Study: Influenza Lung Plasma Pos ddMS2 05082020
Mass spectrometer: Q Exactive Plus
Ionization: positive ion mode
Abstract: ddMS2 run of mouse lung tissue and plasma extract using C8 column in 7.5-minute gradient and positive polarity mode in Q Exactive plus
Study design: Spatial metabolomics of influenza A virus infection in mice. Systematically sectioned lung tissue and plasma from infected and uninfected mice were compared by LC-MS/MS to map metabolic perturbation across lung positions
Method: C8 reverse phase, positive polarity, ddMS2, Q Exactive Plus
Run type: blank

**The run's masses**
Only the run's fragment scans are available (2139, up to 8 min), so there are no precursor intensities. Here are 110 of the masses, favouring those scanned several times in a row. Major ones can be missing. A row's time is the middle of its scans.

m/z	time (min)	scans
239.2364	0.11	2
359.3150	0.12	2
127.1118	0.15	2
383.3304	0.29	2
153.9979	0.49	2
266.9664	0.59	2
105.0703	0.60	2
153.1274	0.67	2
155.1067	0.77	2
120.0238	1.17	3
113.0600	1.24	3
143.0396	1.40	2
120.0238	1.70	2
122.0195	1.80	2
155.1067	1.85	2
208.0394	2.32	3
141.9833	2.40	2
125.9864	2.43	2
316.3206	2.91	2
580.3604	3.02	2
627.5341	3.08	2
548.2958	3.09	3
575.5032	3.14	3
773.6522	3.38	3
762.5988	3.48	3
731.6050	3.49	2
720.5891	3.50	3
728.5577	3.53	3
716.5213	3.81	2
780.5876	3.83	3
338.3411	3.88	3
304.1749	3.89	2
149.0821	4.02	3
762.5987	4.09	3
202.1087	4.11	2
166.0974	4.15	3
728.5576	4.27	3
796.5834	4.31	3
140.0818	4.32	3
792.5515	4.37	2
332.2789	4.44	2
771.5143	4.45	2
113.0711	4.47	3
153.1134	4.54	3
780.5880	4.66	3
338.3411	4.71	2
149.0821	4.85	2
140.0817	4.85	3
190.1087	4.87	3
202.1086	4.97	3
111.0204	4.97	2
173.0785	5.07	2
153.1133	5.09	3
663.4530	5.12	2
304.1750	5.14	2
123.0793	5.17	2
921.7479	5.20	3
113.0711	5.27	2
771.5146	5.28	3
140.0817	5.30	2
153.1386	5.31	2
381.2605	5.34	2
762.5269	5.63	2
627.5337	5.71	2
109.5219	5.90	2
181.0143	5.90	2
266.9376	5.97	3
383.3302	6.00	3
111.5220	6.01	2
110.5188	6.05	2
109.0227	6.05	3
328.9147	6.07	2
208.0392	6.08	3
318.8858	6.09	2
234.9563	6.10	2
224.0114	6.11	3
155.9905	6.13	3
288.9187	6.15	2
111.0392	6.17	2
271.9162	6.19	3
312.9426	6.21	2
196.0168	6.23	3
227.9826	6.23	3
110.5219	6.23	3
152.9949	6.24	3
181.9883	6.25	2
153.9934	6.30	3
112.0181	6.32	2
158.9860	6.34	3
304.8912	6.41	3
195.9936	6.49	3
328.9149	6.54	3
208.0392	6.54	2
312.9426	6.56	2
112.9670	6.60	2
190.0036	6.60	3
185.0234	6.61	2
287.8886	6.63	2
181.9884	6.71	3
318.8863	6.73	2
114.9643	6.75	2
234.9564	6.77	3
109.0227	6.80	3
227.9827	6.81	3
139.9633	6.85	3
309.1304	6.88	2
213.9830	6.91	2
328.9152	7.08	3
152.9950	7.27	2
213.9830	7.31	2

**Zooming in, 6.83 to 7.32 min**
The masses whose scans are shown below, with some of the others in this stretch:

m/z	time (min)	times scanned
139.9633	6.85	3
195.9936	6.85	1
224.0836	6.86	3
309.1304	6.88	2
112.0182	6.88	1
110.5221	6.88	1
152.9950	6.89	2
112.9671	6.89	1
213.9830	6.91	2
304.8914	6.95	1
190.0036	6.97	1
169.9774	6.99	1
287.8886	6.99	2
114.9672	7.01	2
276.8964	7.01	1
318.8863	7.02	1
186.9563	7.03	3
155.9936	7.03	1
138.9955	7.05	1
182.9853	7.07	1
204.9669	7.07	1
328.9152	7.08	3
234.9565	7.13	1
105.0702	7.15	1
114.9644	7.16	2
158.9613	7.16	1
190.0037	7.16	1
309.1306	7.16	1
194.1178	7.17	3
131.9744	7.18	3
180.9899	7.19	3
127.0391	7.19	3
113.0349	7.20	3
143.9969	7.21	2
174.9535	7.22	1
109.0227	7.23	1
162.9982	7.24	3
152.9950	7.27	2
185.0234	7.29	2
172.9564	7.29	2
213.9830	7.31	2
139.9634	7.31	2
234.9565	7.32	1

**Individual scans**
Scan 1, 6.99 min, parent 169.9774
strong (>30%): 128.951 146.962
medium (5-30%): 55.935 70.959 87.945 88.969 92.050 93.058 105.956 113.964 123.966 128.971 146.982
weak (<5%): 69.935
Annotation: Reads as inorganic or metal-containing ion. (p = 0.80)

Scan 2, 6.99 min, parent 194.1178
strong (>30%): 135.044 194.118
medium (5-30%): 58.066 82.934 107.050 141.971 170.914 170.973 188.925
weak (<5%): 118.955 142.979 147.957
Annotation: Likely formula C11H15NO2 ([M+H]+, ion C11H16NO2+). A better scan would help confirm this. (p = 0.81).
Peaks:
58.066 = C3H8N+
107.050 = C7H7O+
135.044 = C8H7O2+
194.118 = C11H16NO2+ precursor

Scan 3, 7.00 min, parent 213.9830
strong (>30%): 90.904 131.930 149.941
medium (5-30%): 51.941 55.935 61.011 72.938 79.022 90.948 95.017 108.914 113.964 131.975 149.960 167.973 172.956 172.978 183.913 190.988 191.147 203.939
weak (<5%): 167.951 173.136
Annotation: Reads as inorganic or metal-containing ion. (p = 0.80)

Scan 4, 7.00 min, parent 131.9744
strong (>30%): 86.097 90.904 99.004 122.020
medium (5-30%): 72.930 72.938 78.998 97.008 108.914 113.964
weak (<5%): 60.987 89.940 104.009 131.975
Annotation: Reads as inorganic or metal-containing ion. A better scan would help confirm this. (p = 0.78)

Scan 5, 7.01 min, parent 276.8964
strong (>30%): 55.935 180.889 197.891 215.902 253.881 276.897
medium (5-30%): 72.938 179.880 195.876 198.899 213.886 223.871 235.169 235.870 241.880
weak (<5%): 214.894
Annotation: Reads as inorganic or metal-containing ion. (p = 0.80)

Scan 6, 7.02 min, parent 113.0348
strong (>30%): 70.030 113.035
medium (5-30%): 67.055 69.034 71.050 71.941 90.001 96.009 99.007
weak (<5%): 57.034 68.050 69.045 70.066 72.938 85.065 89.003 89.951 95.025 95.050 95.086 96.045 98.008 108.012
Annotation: [M+H]+ of C4H4N2O2, probably Uracil, O=c1cc[nH]c(=O)[nH]1.

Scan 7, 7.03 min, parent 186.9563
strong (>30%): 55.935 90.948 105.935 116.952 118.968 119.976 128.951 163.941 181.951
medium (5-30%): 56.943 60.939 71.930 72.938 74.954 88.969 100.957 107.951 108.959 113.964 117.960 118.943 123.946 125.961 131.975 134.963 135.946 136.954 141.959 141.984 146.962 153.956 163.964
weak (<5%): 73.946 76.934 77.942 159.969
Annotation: Reads as inorganic or metal-containing ion. (p = 0.80)

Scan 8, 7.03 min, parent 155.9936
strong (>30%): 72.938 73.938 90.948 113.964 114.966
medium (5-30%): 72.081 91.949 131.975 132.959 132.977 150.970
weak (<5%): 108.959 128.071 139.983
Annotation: Reads as inorganic or metal-containing ion. (p = 0.80)

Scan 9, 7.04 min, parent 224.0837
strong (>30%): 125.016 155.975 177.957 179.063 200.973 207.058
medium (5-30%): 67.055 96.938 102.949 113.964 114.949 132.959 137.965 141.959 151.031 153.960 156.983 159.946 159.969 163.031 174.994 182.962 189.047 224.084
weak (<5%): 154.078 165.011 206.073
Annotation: The ion is C12H15ClNO+. A better scan would help confirm this. (p = 0.98).
Peaks:
67.055 = C5H7+
125.016 = C7H6Cl+
151.031 = C9H8Cl+
163.031 = C10H8Cl+
165.011 = C9H6ClO+
179.063 = C11H12Cl+
189.047 = C12H10Cl+
207.058 = C12H12ClO+
224.084 = C12H15ClNO+ precursor

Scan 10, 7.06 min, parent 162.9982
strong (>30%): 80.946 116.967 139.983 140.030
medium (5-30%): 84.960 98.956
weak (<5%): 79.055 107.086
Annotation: Reads as inorganic or metal-containing ion. A better scan would help confirm this. (p = 0.78)

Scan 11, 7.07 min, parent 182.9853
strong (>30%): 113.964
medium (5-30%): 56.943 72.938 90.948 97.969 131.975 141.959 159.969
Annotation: Reads as inorganic or metal-containing ion. (p = 0.80)

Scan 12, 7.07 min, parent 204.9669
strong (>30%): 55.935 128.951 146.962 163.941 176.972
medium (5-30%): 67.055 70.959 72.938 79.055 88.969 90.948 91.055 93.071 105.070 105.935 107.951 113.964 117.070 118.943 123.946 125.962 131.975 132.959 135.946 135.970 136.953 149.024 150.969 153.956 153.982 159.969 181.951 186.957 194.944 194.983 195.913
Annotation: Reads as inorganic or metal-containing ion. (p = 0.80)

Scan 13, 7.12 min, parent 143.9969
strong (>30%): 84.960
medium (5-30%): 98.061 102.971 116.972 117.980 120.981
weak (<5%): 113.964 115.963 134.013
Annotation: Reads as inorganic or metal-containing ion. (p = 0.80)

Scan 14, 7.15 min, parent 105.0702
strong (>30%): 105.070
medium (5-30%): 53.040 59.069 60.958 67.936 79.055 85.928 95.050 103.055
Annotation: The ion is C8H9+.

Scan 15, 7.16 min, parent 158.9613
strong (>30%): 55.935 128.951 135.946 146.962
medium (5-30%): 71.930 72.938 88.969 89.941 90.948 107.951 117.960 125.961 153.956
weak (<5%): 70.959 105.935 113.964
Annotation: Reads as salt cluster ion. (p = 0.80)

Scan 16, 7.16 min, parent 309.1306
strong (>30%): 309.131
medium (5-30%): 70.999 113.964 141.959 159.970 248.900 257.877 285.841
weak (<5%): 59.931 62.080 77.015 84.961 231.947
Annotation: Best ion formula, uncertain: C14H22NaO6+. This ion alone may not settle the call.

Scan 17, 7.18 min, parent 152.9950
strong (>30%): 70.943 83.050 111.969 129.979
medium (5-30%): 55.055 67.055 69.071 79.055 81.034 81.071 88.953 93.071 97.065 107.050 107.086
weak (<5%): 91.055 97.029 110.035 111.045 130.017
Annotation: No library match. Formula: undetermined.

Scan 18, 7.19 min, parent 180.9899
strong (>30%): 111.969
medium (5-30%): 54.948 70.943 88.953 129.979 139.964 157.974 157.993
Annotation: Reads as inorganic or metal-containing ion. (p = 0.80)

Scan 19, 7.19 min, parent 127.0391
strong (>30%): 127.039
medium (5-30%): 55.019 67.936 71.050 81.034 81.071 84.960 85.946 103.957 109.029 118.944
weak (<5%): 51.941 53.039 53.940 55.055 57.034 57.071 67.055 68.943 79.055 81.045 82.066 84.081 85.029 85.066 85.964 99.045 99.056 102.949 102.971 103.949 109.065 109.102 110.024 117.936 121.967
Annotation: The ion is C6H7O3+.

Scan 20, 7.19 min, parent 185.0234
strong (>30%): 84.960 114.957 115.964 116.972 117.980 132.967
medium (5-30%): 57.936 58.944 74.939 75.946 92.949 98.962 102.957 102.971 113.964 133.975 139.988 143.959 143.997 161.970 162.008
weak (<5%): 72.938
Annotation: Reads as inorganic or metal-containing ion. (p = 0.80)

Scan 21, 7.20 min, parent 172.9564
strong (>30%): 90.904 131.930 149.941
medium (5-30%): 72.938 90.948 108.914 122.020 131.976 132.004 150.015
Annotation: Reads as inorganic or metal-containing ion. (p = 0.80)

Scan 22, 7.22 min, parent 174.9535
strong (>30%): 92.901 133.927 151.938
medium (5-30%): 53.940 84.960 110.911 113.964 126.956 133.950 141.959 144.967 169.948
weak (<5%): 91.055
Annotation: Reads as inorganic or metal-containing ion. (p = 0.80)

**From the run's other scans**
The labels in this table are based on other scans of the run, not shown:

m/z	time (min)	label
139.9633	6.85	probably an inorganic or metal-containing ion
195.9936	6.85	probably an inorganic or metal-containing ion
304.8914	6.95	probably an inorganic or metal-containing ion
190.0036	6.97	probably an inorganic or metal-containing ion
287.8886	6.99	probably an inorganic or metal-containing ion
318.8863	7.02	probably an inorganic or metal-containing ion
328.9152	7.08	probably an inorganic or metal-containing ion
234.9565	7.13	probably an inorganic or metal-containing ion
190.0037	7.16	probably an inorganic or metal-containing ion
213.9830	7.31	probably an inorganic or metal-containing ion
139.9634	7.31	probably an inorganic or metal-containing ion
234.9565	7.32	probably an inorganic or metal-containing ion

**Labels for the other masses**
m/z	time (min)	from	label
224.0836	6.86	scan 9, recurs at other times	probably C12H15ClNO+ (perhaps background, or a peak's tail)
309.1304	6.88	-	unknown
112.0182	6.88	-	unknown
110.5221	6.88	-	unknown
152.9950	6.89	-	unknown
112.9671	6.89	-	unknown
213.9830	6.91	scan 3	probably an inorganic or metal-containing ion
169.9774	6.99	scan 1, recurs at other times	probably an inorganic or metal-containing ion (perhaps background, or a peak's tail)
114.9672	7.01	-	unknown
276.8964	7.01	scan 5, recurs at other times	probably an inorganic or metal-containing ion (perhaps background, or a peak's tail)
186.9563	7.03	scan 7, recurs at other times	probably an inorganic or metal-containing ion (perhaps background, or a peak's tail)
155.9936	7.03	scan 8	probably an inorganic or metal-containing ion
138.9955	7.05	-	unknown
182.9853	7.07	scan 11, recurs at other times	probably an inorganic or metal-containing ion (perhaps background, or a peak's tail)
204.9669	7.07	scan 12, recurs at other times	probably an inorganic or metal-containing ion (perhaps background, or a peak's tail)
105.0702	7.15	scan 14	probably C8H9+
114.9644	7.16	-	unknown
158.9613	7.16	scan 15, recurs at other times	probably a salt cluster ion (perhaps background, or a peak's tail)
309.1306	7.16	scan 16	tentatively C14H22NaO6+
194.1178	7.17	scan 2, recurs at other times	probably C11H15NO2 [M+H]+ (perhaps background, or a peak's tail)
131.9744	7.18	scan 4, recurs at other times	probably an inorganic or metal-containing ion (perhaps background, or a peak's tail)
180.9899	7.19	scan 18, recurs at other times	probably an inorganic or metal-containing ion (perhaps background, or a peak's tail)
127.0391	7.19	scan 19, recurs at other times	probably C6H7O3+ (perhaps background, or a peak's tail)
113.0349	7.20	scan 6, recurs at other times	likely Uracil, C4H4N2O2 [M+H]+ (perhaps background, or a peak's tail)
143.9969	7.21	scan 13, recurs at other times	probably an inorganic or metal-containing ion (perhaps background, or a peak's tail)
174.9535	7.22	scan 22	probably an inorganic or metal-containing ion
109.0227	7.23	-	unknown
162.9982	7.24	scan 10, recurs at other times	probably an inorganic or metal-containing ion (perhaps background, or a peak's tail)
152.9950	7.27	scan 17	unknown
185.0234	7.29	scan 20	probably an inorganic or metal-containing ion
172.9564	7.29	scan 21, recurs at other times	probably an inorganic or metal-containing ion (perhaps background, or a peak's tail)